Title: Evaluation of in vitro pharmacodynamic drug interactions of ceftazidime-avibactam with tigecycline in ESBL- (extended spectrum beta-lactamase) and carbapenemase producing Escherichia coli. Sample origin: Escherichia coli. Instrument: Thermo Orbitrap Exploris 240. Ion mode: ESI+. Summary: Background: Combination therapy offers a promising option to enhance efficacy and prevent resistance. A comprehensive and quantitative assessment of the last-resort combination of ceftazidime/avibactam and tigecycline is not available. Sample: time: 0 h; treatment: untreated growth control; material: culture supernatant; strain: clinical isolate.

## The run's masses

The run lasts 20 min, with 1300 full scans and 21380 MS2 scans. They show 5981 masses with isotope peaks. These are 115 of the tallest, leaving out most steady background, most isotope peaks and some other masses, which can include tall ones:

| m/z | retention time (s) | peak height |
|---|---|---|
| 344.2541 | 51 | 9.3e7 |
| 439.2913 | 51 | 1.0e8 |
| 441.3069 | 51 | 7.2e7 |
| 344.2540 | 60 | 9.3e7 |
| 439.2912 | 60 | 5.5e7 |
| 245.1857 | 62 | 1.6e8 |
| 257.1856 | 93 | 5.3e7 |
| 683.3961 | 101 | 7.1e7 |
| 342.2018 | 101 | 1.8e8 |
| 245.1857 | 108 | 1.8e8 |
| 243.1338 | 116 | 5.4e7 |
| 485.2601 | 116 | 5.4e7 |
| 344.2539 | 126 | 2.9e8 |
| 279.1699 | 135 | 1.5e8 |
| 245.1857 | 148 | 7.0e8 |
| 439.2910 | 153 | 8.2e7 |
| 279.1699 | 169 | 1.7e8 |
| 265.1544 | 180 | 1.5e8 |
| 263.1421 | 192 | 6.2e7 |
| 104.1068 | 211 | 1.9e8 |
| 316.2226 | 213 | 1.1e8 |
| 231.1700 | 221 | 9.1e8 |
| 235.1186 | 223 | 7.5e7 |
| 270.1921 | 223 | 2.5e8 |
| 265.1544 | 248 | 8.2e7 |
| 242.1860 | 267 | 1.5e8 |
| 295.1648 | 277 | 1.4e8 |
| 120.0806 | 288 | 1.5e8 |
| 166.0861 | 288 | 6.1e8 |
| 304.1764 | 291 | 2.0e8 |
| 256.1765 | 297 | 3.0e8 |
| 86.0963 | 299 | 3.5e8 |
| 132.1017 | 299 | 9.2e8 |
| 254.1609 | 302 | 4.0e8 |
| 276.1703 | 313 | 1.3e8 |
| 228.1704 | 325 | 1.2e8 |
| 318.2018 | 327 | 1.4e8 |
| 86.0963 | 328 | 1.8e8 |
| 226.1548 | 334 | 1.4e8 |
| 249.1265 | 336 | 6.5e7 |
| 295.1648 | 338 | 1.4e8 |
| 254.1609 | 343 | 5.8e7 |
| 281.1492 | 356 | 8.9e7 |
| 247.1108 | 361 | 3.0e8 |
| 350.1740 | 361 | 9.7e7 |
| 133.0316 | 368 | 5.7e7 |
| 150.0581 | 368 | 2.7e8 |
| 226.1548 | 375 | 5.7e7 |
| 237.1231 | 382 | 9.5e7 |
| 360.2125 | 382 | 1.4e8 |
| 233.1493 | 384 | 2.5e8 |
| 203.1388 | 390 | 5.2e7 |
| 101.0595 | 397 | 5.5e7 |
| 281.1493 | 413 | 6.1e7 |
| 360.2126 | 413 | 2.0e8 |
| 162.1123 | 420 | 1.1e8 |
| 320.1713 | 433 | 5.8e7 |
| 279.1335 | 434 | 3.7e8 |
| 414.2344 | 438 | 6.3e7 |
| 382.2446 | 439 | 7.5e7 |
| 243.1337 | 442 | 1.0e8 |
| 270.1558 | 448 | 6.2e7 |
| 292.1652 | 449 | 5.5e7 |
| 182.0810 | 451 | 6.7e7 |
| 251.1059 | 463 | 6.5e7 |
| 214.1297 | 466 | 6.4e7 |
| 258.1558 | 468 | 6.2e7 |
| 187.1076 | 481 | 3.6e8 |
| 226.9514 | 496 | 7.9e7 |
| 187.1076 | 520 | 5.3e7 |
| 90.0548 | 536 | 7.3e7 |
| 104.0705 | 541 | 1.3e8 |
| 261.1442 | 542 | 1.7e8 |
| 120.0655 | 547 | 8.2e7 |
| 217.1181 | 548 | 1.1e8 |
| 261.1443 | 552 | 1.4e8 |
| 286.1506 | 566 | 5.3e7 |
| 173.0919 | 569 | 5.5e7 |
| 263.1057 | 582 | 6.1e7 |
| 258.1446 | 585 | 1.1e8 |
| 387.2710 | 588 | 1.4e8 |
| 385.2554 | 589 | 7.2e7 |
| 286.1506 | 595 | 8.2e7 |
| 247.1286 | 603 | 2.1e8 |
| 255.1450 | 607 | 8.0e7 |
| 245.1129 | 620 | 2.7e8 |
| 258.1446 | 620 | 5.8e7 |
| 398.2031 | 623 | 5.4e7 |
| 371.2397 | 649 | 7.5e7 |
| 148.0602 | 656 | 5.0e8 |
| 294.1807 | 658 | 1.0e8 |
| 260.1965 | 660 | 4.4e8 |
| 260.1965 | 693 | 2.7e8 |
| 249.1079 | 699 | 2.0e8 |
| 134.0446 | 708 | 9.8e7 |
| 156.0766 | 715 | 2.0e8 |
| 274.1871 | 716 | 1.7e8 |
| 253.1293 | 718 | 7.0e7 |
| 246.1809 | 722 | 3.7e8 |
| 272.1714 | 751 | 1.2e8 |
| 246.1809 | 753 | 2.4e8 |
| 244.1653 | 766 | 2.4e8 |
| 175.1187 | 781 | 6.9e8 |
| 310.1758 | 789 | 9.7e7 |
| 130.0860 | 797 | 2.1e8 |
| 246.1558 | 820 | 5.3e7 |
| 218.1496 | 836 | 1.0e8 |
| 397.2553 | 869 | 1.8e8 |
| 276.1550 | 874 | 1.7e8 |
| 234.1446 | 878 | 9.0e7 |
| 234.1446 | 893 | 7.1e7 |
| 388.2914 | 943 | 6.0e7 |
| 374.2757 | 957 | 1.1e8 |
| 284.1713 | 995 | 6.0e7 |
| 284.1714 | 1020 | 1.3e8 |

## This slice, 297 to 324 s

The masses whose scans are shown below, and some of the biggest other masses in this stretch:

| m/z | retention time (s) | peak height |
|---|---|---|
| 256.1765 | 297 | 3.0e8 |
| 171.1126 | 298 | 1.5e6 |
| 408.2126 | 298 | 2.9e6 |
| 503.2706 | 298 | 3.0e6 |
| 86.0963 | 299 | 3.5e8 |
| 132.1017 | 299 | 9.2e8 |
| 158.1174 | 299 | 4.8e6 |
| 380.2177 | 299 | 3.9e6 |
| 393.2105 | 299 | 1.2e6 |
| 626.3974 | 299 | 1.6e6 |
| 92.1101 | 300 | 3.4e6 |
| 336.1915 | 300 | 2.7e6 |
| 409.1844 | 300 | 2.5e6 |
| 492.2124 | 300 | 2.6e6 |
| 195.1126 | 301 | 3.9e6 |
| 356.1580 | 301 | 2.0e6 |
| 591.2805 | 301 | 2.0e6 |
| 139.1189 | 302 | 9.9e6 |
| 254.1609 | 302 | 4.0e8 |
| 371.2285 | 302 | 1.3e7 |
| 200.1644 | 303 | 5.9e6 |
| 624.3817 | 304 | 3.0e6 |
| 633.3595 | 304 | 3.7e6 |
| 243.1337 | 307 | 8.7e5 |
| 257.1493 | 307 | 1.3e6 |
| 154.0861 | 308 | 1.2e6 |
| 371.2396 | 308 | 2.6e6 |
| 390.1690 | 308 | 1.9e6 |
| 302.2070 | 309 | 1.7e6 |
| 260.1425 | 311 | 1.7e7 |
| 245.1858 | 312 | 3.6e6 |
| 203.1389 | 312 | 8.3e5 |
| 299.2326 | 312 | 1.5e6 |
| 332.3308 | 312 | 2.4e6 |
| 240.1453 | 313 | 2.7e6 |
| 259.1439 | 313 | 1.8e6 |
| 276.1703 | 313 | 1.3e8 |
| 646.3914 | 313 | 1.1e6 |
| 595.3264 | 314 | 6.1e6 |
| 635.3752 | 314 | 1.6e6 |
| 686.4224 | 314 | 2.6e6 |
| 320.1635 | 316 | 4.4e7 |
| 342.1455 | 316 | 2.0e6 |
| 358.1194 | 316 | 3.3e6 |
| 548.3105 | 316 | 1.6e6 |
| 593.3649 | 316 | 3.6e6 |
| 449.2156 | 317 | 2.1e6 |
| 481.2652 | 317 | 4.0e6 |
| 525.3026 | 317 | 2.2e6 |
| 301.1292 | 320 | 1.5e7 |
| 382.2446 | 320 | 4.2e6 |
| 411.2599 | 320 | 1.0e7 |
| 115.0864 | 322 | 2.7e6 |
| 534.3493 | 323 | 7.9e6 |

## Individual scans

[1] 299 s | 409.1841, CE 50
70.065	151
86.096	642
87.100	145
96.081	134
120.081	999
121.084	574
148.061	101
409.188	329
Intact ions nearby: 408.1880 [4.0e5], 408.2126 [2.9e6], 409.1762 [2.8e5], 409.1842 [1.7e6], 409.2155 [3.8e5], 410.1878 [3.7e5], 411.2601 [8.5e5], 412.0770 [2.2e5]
C17H30KN4O5+; most likely C17H30N4O5 as [M+K]+. No structure assigned. This ion alone may not settle the call.
Fragment ions: 70.065 C4H8N+ | 86.096 C5H12N+ | 96.081 C6H10N+ | 120.081 C8H10N+ | 148.061 C5H10NO4+ | 409.188 C17H30KN4O5+ precursor

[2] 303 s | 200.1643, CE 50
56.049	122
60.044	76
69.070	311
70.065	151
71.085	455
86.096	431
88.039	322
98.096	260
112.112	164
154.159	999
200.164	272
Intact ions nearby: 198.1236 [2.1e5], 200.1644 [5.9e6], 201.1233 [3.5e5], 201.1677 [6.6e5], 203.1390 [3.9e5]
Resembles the [M+H]+ spectrum of 2-methyl-2-(piperidin-1-yl)propanoic acid (CC(C)(C(=O)O)N1CCCCC1, m/z 172.1332); the precursor differs by +C2H4. Formula C11H21NO2, [M+H]+. The scaffold is a hypothesis.
Fragment ions: 56.049 C3H6N+ | 69.070 C5H9+ | 70.065 C4H8N+ | 86.096 C5H12N+ | 98.096 C6H12N+ | 112.112 C7H14N+ (C4H8O2 lost) | 154.159 C10H20N+ (CH2O2 lost) | 200.164 C11H22NO2+ precursor

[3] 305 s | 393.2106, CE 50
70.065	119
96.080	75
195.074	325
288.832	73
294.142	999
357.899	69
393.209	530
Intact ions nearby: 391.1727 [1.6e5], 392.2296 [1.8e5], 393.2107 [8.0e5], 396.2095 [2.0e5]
Comes out with scan 1, and together they fit one molecule, C17H30N4O5, as [M+K]+ there and [M+Na]+ here. That would make the ion C17H30N4NaO5+.
Ranked candidates for C17H30N4O5 [M+Na]+: CC(C)C(NC(=O)C(NC(=O)C1CCCN1C(=O)CN)C(C)C)C(=O)O (in silico) 0.06 | CC(C)C(NC(=O)C(NC(=O)CNC(=O)C1CCCN1)C(C)C)C(=O)O (in silico) 0.06 | CC(C)C(N)C(=O)N1CCCC1C(=O)NCC(=O)NC(C(=O)O)C(C)C 0.06 | other 0.82
Fragment ions: 70.065 C4H8N+ | 96.080 C6H10N+ | 195.074 C7H12N2NaO3+ | 294.142 C12H21N3NaO4+ (C5H9NO lost) | 393.209 C17H30N4NaO5+ precursor

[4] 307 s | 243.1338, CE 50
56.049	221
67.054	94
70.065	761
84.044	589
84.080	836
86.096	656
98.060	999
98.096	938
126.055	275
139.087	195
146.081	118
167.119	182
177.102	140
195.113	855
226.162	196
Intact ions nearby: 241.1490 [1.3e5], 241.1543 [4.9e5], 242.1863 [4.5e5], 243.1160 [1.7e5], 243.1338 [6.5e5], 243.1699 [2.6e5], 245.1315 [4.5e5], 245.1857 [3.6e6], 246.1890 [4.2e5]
Ion formula C11H19N2O4+; adduct and structure open.
Fragment ions: 56.049 C3H6N+ | 67.054 C5H7+ | 70.065 C4H8N+ | 84.044 C4H6NO+ | 84.080 C5H10N+ | 86.096 C5H12N+ | 98.060 C5H8NO+ | 98.096 C6H12N+ | 126.055 C6H8NO2+ | 139.087 C7H11N2O+ | 146.081 C6H12NO3+ (C5H7NO lost) | 167.119 C9H15N2O+ (C2H4O3 lost) | 177.102 C10H13N2O+ | 195.113 C10H15N2O2+ (CH4O2 lost)

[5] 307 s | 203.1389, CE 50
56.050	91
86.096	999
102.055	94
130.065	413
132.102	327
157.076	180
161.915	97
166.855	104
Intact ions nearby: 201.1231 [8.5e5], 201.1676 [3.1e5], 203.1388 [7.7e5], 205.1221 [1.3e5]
Ion formula C9H19N2O3+; adduct and structure open.
Ranked candidates for C9H18N2O3 [M+H]+: Ala-Ile, CCC(C)C(NC(=O)C(C)N)C(=O)O 0.12 | Ala-Leu, CC(C)CC(NC(=O)C(C)N)C(=O)O 0.06 | other 0.82
Fragment ions: 56.050 C3H6N+ | 86.096 C5H12N+ | 102.055 C4H8NO2+ | 132.102 C6H14NO2+ (C3H5NO lost)

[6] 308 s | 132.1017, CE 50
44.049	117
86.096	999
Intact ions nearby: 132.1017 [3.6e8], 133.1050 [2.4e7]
Tentative: Leucine (C6H13NO2, [M+H]+), CC(C)CC(N)C(=O)O, or a close isomer. Ambiguous: Norleucine (CCCCC(N)C(=O)O) fits too.
Fragment ions: 44.049 C2H6N+ (C4H8O2 lost) | 86.096 C5H12N+ (CH2O2 lost)

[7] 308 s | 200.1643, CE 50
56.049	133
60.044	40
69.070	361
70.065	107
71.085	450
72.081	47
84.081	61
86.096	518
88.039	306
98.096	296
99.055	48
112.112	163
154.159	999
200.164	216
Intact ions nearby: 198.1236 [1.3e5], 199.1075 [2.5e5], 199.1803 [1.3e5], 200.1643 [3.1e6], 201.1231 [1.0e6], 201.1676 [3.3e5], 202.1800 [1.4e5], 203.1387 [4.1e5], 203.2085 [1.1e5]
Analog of 2-methyl-2-(piperidin-1-yl)propanoic acid (CC(C)(C(=O)O)N1CCCCC1); mass difference +28.0313, +C2H4. Ion C11H22NO2+, neutral C11H21NO2. Treat the relationship as a lead only.
Fragment ions: 56.049 C3H6N+ | 69.070 C5H9+ | 70.065 C4H8N+ | 72.081 C4H10N+ | 84.081 C5H10N+ | 86.096 C5H12N+ | 98.096 C6H12N+ | 112.112 C7H14N+ (C4H8O2 lost) | 154.159 C10H20N+ (CH2O2 lost) | 200.164 C11H22NO2+ precursor

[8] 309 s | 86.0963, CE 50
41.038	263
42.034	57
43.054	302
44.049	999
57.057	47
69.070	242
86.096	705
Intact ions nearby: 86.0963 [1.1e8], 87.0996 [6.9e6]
Elutes with scan 6, whose fragments include this mass, so it may be a piece formed before the scan. Going by this scan only: Ion formula C5H12N+; adduct and structure open. May be an in-source fragment.
Fragment ions: 41.038 C3H5+ (C2H7N lost) | 42.034 C2H4N+ (C3H8 lost) | 43.054 C3H7+ (C2H5N lost) | 44.049 C2H6N+ (C3H6 lost) | 69.070 C5H9+ (NH3 lost) | 86.096 C5H12N+ precursor

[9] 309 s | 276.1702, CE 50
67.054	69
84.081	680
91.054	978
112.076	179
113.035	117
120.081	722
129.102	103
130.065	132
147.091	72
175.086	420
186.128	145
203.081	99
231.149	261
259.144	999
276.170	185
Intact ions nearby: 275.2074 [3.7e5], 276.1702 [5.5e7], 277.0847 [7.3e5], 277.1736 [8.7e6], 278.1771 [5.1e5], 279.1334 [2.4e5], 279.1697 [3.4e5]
Ion formula C15H22N3O2+; adduct and structure open. Likely class: Carboxylic acids and derivatives.
Fragment ions: 67.054 C5H7+ | 84.081 C5H10N+ | 91.054 C7H7+ | 112.076 C6H10NO+ | 113.035 C4H5N2O2+ | 120.081 C8H10N+ | 129.102 C6H13N2O+ | 130.065 C9H8N+ | 147.091 C9H11N2+ | 175.086 C10H11N2O+ | 186.128 C13H16N+ (C2H6N2O2 lost) | 203.081 C11H11N2O2+ (C4H11N lost) | 231.149 C14H19N2O+ (CH3NO lost) | 259.144 C15H19N2O2+ (NH3 lost) | 276.170 C15H22N3O2+ precursor

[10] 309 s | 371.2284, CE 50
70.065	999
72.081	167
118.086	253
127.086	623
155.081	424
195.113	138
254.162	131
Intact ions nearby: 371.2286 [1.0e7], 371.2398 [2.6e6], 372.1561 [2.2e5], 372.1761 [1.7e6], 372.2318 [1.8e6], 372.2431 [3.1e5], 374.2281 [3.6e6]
Comes out with scan 1, and the two masses fit one molecule, C17H30N4O5, as [M+K]+ there and [M+H]+ here. So this ion is probably C17H31N4O5+.
Ranked candidates for C17H30N4O5 [M+H]+: CC(C)C(NC(=O)C(NC(=O)C1CCCN1C(=O)CN)C(C)C)C(=O)O (in silico) 0.22 | other 0.78
Fragment ions: 70.065 C4H8N+ | 72.081 C4H10N+ | 118.086 C5H12NO2+ | 127.086 C6H11N2O+ | 155.081 C7H11N2O2+ | 195.113 C10H15N2O2+ | 254.162 C13H22N2O3+•

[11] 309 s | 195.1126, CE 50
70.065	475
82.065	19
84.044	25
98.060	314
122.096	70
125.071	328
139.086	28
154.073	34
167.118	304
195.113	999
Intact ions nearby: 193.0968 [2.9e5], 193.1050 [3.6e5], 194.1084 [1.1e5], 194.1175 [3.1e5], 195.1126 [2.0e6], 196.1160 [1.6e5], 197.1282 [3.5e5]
Ion formula C10H15N2O2+; adduct and structure open.
Fragment ions: 70.065 C4H8N+ | 82.065 C5H8N+ | 84.044 C4H6NO+ | 98.060 C5H8NO+ (C5H7NO lost) | 122.096 C8H12N+ (C2H3NO2 lost) | 125.071 C6H9N2O+ (C4H6O lost) | 139.086 C7H11N2O+ (C3H4O lost) | 167.118 C9H15N2O+ (CO lost) | 195.113 C10H15N2O2+ precursor

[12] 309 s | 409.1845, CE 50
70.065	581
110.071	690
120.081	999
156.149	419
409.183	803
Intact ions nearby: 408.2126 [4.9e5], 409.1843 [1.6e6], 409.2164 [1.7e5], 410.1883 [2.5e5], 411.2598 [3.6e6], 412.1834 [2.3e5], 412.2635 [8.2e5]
C17H30KN4O5+; most likely C17H30N4O5 as [M+K]+. No structure assigned. This ion alone may not settle the call.
Fragment ions: 70.065 C4H8N+ | 110.071 C5H8N3+ | 120.081 C8H10N+ | 156.149 C8H18N3+ | 409.183 C17H30KN4O5+ precursor

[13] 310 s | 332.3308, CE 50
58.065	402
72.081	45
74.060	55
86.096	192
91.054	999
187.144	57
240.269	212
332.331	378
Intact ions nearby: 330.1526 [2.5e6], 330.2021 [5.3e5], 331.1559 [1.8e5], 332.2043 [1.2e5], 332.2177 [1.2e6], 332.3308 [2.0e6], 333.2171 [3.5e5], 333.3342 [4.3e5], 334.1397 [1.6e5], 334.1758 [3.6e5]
Ion formula C23H42N+; adduct and structure open.
Fragment ions: 58.065 C3H8N+ | 72.081 C4H10N+ | 86.096 C5H12N+ | 91.054 C7H7+ | 240.269 C16H34N+ (C7H8 lost) | 332.331 C23H42N+ precursor

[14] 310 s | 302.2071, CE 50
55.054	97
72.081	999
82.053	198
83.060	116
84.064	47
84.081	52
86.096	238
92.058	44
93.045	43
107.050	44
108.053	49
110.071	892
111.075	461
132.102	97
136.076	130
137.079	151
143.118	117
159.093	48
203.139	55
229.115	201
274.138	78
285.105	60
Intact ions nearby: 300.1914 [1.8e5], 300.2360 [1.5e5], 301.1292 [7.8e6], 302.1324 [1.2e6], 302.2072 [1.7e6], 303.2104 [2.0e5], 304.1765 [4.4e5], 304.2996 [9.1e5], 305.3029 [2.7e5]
C14H28N3O4+; most likely C14H27N3O4 as [M+H]+. No structure assigned.
Ranked candidates for C14H27N3O4 [M+H]+: Val-Ala-Ile, CCC(C)C(NC(=O)C(C)NC(=O)C(N)C(C)C)C(=O)O 0.22 | Val-Ala-Leu, CC(C)CC(NC(=O)C(C)NC(=O)C(N)C(C)C)C(=O)O 0.11 | other 0.67
Fragment ions: 55.054 C4H7+ | 72.081 C4H10N+ | 83.060 C4H7N2+ | 84.081 C5H10N+ | 86.096 C5H12N+ | 93.045 C5H5N2+ | 107.050 C7H7O+ | 110.071 C5H8N3+ | 132.102 C6H14NO2+ | 136.076 C8H10NO+ | 143.118 C7H15N2O+ | 203.139 C9H19N2O3+ (C5H9NO lost)

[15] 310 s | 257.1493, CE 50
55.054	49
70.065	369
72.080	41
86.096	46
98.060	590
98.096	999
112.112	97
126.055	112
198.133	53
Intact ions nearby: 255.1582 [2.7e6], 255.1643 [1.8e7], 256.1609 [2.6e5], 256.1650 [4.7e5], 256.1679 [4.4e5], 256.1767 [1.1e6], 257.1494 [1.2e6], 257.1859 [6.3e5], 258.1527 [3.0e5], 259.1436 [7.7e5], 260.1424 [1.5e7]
Ion formula C12H21N2O4+; adduct and structure open.
Ranked candidates for C12H20N2O4 [M+H]+: CCC(C)C(NC(=O)C1CCCN1C=O)C(=O)O (in silico) 0.06 | CC(C)CC(NC(=O)C1CCCN1C=O)C(=O)O (in silico) 0.04 | other 0.90
Fragment ions: 55.054 C4H7+ | 70.065 C4H8N+ | 72.080 C4H10N+ | 86.096 C5H12N+ | 98.060 C5H8NO+ | 98.096 C6H12N+ | 112.112 C7H14N+ | 126.055 C6H8NO2+

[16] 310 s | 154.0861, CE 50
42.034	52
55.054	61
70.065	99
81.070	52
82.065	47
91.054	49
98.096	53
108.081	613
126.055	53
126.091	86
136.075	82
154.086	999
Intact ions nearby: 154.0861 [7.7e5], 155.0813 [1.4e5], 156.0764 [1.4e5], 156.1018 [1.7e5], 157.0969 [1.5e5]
Ion formula C8H12NO2+; adduct and structure open.
Fragment ions: 42.034 C2H4N+ | 55.054 C4H7+ (C4H5NO2 lost) | 70.065 C4H8N+ (C4H4O2 lost) | 81.070 C6H9+ (C2H3NO2 lost) | 82.065 C5H8N+ (C3H4O2 lost) | 91.054 C7H7+ (CH5NO2 lost) | 98.096 C6H12N+ (C2O2 lost) | 108.081 C7H10N+ (CH2O2 lost) | 126.055 C6H8NO2+ (C2H4 lost) | 126.091 C7H12NO+ (CO lost) | 136.075 C8H10NO+ (H2O lost) | 154.086 C8H12NO2+ precursor

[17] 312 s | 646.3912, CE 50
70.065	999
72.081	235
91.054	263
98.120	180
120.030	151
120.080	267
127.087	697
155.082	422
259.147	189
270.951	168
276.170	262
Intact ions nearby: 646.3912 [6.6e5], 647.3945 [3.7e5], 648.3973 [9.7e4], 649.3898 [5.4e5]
Ion formula C32H52N7O7+; adduct and structure open.
Fragment ions: 70.065 C4H8N+ | 72.081 C4H10N+ | 91.054 C7H7+ | 120.080 C8H10N+ | 127.087 C6H11N2O+ | 155.082 C7H11N2O2+ | 259.147 C20H19+ | 276.170 C15H22N3O2+

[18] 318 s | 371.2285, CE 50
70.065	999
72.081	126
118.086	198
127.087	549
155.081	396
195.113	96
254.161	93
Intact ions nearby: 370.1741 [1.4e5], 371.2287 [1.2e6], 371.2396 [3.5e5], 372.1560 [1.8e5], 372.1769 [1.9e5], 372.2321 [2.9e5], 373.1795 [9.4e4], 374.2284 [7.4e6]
This mass peaks at the same time as that of scan 1, and the two masses fit one molecule, C17H30N4O5, as [M+K]+ there and [M+H]+ here. That would make the ion C17H31N4O5+.
Ranked candidates for C17H30N4O5 [M+H]+: CC(C)C(NC(=O)C(NC(=O)C1CCCN1C(=O)CN)C(C)C)C(=O)O (in silico) 0.22 | other 0.78
Fragment ions: 70.065 C4H8N+ | 72.081 C4H10N+ | 118.086 C5H12NO2+ | 127.087 C6H11N2O+ | 155.081 C7H11N2O2+ | 195.113 C10H15N2O2+

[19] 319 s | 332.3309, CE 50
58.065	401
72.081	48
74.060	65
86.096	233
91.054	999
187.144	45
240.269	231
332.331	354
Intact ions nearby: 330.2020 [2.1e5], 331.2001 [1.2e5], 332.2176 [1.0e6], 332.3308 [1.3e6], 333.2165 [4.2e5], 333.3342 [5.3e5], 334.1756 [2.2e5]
Ion formula C23H42N+; adduct and structure open.
Fragment ions: 58.065 C3H8N+ | 72.081 C4H10N+ | 86.096 C5H12N+ | 91.054 C7H7+ | 240.269 C16H34N+ (C7H8 lost) | 332.331 C23H42N+ precursor

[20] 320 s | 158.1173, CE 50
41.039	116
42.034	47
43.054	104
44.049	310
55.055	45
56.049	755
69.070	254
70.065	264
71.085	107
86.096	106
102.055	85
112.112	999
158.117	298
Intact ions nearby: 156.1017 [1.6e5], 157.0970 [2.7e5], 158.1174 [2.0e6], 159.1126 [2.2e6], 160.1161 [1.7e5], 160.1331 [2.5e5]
C8H16NO2+; most likely C8H15NO2 as [M+H]+. No structure assigned. Likely class: Carboxylic acids and derivatives.
Ranked candidates for C8H15NO2 [M+H]+: 2-(ethenylamino)-4-methylpentanoic acid, C=CNC(CC(C)C)C(=O)O 0.15 | 2-methyl-4-(2-methylpropyl)-1,3-oxazolidin-5-one, CC(C)CC1NC(C)OC1=O 0.09 | 2-(pentylideneamino)propanoic acid, CCCCC=NC(C)C(=O)O 0.06 | C=CNC(C(=O)O)C(C)CC (in silico) 0.05 | other 0.65
Fragment ions: 41.039 C3H5+ | 42.034 C2H4N+ | 43.054 C3H7+ | 44.049 C2H6N+ | 55.055 C4H7+ | 56.049 C3H6N+ | 69.070 C5H9+ (C3H7NO2 lost) | 70.065 C4H8N+ (C4H8O2 lost) | 71.085 C5H11+ (C3H5NO2 lost) | 86.096 C5H12N+ (C3H4O2 lost) | 102.055 C4H8NO2+ (C4H8 lost) | 112.112 C7H14N+ (CH2O2 lost) | 158.117 C8H16NO2+ precursor

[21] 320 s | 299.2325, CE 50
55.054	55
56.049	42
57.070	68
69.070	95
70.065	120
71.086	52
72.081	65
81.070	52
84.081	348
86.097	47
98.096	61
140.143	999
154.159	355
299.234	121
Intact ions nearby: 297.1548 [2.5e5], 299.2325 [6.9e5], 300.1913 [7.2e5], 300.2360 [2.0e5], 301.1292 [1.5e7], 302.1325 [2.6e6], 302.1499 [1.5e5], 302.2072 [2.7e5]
C16H31N2O3+; most likely C16H30N2O3 as [M+H]+. No structure assigned. Likely class: Carboxylic acids and derivatives.
Ranked candidates for C16H30N2O3 [M+H]+: CC(C)CC(NC(=O)C(C(C)C)N1CCCCC1)C(=O)O 0.07 | CCC(C)C(NC(=O)C(C(C)C)N1CCCCC1)C(=O)O (in silico) 0.07 | other 0.86
Fragment ions: 55.054 C4H7+ | 56.049 C3H6N+ | 57.070 C4H9+ | 69.070 C5H9+ | 70.065 C4H8N+ | 71.086 C5H11+ | 72.081 C4H10N+ | 81.070 C6H9+ | 84.081 C5H10N+ | 86.097 C5H12N+ | 98.096 C6H12N+ | 140.143 C9H18N+ | 154.159 C10H20N+ | 299.234 C16H31N2O3+ precursor

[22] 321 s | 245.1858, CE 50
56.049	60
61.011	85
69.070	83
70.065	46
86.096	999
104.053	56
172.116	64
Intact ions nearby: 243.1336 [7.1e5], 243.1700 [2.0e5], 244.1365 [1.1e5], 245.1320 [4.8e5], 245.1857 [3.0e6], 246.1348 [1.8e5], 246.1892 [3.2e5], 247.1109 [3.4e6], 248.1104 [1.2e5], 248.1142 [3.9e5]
C12H25N2O3+; most likely C12H24N2O3 as [M+H]+. No structure assigned. Likely class: Carboxylic acids and derivatives.
Fragment ions: 56.049 C3H6N+ | 69.070 C5H9+ | 70.065 C4H8N+ | 86.096 C5H12N+

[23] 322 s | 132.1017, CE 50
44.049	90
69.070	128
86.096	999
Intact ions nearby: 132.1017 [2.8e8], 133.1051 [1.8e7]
Ion formula C6H14NO2+; adduct and structure open. Likely class: Carboxylic acids and derivatives. May be an in-source fragment.
Fragment ions: 44.049 C2H6N+ (C4H8O2 lost) | 69.070 C5H9+ (CH5NO2 lost) | 86.096 C5H12N+ (CH2O2 lost)

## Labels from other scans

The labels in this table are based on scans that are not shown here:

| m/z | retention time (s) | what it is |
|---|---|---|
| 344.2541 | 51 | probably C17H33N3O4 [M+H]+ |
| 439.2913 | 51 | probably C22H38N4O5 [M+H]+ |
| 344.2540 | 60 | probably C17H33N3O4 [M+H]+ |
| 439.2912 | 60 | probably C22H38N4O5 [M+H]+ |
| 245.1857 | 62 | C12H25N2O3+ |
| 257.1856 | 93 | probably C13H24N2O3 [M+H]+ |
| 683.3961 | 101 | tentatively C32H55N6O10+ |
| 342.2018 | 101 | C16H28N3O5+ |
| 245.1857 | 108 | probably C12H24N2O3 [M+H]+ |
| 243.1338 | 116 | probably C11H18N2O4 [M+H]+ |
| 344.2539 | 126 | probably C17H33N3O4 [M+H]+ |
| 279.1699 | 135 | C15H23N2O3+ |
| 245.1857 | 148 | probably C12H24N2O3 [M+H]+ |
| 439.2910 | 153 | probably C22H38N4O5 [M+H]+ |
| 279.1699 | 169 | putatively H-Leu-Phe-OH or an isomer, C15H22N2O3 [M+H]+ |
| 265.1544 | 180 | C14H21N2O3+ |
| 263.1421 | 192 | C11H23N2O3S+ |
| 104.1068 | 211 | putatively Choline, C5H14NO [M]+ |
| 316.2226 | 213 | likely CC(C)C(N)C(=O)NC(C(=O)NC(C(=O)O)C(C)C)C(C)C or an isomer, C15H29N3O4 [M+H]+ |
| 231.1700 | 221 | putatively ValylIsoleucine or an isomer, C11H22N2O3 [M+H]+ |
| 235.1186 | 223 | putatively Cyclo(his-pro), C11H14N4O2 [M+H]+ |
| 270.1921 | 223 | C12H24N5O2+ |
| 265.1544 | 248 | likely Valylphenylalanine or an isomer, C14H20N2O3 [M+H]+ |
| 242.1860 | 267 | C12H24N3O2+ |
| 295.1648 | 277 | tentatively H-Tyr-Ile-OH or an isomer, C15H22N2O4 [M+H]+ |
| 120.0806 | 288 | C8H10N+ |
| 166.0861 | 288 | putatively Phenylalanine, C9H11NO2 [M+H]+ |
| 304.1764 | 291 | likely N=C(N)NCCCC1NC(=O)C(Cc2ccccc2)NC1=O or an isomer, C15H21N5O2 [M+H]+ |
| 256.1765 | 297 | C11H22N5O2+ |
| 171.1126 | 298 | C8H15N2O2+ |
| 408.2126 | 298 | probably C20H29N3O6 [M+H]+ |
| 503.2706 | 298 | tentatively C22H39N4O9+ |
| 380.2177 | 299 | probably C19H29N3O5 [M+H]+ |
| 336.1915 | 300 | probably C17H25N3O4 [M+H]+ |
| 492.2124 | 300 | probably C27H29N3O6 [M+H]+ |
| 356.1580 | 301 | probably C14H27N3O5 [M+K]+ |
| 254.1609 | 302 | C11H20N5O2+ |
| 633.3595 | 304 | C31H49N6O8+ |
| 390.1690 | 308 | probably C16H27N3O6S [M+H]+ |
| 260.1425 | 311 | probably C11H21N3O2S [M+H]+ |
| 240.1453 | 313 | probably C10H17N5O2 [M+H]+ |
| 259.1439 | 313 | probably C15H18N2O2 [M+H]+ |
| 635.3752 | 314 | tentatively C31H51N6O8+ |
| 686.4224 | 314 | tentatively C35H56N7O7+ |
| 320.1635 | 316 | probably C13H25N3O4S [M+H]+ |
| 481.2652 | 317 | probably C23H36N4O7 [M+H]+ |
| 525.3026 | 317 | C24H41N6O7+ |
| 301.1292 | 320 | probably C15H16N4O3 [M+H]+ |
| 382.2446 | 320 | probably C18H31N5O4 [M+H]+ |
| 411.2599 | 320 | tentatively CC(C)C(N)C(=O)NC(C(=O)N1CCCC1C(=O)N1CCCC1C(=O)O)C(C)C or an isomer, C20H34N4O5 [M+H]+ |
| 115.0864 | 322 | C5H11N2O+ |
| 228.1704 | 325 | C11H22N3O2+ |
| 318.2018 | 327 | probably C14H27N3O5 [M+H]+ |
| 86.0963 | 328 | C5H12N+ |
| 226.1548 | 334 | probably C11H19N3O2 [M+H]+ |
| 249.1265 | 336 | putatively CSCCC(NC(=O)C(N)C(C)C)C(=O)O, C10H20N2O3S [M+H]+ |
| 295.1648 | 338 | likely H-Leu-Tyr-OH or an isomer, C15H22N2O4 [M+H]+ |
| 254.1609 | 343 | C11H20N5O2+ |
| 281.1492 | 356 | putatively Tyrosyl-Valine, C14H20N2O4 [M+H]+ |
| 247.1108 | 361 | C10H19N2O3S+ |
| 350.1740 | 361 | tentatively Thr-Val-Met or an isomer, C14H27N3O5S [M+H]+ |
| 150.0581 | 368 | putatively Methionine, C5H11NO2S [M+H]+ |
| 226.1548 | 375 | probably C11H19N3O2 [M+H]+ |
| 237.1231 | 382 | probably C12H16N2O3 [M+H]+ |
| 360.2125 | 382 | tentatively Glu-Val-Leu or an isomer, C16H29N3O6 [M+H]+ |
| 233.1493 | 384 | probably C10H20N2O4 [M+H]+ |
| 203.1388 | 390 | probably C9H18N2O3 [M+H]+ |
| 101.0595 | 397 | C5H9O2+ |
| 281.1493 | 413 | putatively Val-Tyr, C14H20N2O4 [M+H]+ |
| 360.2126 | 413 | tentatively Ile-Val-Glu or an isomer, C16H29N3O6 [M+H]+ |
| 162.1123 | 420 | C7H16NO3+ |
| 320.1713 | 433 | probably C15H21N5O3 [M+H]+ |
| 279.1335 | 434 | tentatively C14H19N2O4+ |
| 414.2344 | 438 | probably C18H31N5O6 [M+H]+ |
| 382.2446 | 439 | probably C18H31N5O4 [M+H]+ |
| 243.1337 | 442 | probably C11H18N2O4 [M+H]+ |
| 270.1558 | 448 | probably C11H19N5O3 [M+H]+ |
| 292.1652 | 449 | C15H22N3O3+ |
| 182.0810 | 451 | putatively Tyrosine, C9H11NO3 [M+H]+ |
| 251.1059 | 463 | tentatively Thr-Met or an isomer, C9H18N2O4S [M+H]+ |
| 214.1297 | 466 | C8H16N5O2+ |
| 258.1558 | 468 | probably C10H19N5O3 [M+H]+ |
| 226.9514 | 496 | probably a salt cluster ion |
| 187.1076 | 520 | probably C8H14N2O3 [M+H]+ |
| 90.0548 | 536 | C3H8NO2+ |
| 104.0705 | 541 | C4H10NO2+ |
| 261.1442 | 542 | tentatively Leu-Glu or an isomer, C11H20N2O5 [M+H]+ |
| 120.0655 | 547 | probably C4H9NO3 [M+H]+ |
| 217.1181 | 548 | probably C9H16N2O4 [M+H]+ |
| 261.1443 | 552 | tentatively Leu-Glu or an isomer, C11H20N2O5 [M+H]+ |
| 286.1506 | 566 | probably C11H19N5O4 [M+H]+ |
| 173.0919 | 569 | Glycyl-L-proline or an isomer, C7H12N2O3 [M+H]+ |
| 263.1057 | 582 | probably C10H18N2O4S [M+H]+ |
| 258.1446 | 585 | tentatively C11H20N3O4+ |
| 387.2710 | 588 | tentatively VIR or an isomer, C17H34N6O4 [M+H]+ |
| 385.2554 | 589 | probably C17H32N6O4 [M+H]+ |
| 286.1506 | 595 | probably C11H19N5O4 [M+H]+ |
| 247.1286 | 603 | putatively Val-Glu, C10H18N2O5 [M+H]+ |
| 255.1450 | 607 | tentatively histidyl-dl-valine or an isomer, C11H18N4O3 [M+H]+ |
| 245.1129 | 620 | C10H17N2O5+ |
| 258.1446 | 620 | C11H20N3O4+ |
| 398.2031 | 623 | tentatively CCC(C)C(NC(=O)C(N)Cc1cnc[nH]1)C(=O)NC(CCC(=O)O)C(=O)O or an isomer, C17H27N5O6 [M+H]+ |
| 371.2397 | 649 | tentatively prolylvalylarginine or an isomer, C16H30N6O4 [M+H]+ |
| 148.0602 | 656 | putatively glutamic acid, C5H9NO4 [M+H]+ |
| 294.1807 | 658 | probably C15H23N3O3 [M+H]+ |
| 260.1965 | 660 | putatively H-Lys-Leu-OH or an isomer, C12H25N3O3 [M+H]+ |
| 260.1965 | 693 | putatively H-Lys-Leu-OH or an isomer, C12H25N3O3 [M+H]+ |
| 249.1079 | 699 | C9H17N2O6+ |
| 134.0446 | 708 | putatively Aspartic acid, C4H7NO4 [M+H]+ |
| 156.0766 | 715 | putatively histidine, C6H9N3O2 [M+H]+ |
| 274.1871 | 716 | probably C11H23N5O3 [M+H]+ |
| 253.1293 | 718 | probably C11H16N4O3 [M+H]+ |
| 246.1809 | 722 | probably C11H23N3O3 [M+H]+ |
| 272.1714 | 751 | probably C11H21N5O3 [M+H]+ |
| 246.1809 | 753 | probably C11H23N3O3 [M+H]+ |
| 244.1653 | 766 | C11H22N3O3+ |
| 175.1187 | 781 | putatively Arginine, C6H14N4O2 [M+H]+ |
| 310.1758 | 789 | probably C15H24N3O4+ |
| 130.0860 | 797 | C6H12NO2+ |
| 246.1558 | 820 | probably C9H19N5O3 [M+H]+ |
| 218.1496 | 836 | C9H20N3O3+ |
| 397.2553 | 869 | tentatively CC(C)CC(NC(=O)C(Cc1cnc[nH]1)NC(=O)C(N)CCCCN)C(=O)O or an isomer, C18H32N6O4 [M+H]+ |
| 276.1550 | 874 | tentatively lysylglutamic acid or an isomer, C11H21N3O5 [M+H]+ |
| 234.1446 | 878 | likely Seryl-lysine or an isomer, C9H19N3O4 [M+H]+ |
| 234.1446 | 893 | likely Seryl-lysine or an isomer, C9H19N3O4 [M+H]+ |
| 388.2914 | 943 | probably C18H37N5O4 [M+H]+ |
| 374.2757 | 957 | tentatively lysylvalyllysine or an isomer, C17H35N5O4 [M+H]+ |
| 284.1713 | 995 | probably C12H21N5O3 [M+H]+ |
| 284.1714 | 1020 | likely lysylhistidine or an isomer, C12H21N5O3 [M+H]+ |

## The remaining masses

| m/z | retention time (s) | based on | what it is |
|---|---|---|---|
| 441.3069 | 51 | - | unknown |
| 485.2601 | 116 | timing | probably [2M+H]+ of the molecule that gives 243.1338 (C11H18N2O4) |
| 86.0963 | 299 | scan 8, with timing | C5H12N+, probably an in-source fragment of the molecule that gives 132.1017 (tentatively Leucine or an isomer) |
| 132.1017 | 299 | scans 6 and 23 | tentatively Leucine or an isomer, C6H13NO2 [M+H]+ |
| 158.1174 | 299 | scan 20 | probably C8H15NO2 [M+H]+ |
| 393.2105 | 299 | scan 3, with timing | probably [M+Na]+ of the molecule that gives 371.2285 (C17H30N4O5) |
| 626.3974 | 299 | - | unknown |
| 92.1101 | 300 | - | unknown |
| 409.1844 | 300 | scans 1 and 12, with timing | probably [M+K]+ of the molecule that gives 371.2285 (C17H30N4O5) |
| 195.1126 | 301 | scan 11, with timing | C10H15N2O2+, probably an in-source fragment of the molecule that gives 371.2285 (C17H30N4O5) |
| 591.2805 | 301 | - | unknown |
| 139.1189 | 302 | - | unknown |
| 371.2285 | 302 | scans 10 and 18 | probably C17H30N4O5 [M+H]+ |
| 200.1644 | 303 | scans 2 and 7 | probably C11H21NO2 [M+H]+ |
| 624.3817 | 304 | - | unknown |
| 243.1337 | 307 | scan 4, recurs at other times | C11H19N2O4+ (perhaps background, or a peak's tail) |
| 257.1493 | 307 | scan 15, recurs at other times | C12H21N2O4+ (perhaps background, or a peak's tail) |
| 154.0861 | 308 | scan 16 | C8H12NO2+ |
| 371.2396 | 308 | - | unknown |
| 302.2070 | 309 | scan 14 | probably C14H27N3O4 [M+H]+ |
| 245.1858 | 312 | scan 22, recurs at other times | probably C12H24N2O3 [M+H]+ (perhaps background, or a peak's tail) |
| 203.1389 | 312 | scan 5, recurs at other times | C9H19N2O3+ (perhaps background, or a peak's tail) |
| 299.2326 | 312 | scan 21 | probably C16H30N2O3 [M+H]+ |
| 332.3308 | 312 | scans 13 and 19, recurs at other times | C23H42N+ (perhaps background, or a peak's tail) |
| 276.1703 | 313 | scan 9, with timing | probably [M+NH4]+ of the molecule that gives 259.1439 (C15H18N2O2) |
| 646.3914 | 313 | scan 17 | C32H52N7O7+ |
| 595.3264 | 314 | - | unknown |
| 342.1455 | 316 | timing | probably [M+Na]+ of the molecule that gives 320.1635 (C13H25N3O4S) |
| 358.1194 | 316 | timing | probably [M+K]+ of the molecule that gives 320.1635 (C13H25N3O4S) |
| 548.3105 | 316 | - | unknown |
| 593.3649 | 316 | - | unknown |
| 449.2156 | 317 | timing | probably [M+K]+ of the molecule that gives 411.2599 (C20H34N4O5) |
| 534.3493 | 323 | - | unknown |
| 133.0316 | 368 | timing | probably [M+H-NH3]+ of the molecule that gives 150.0581 (putatively Methionine) |
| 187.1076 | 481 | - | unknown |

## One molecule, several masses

- At 116 s, 2 masses probably come from one molecule, C11H18N2O4: 243.1338 [M+H]+ and 485.2601 [2M+H]+.
- At 299 s, 2 masses probably come from one molecule, tentatively Leucine or an isomer (C6H13NO2): 132.1017 [M+H]+ and 86.0963 fragment.
- At 302 s, 4 masses probably come from one molecule, C17H30N4O5: 371.2285 [M+H]+, 393.2105 [M+Na]+, 409.1844 [M+K]+ and 195.1126 fragment.
- At 313 s, 2 masses probably come from one molecule, C15H18N2O2: 259.1439 [M+H]+ and 276.1703 [M+NH4]+.
- At 316 s, 3 masses probably come from one molecule, C13H25N3O4S: 320.1635 [M+H]+, 342.1455 [M+Na]+ and 358.1194 [M+K]+.
- At 320 s, 2 masses probably come from one molecule, tentatively CC(C)C(N)C(=O)NC(C(=O)N1CCCC1C(=O)N1CCCC1C(=O)O)C(C)C or an isomer (C20H34N4O5): 411.2599 [M+H]+ and 449.2156 [M+K]+.
- At 368 s, 2 masses probably come from one molecule, putatively Methionine (C5H11NO2S): 150.0581 [M+H]+ and 133.0316 [M+H-NH3]+.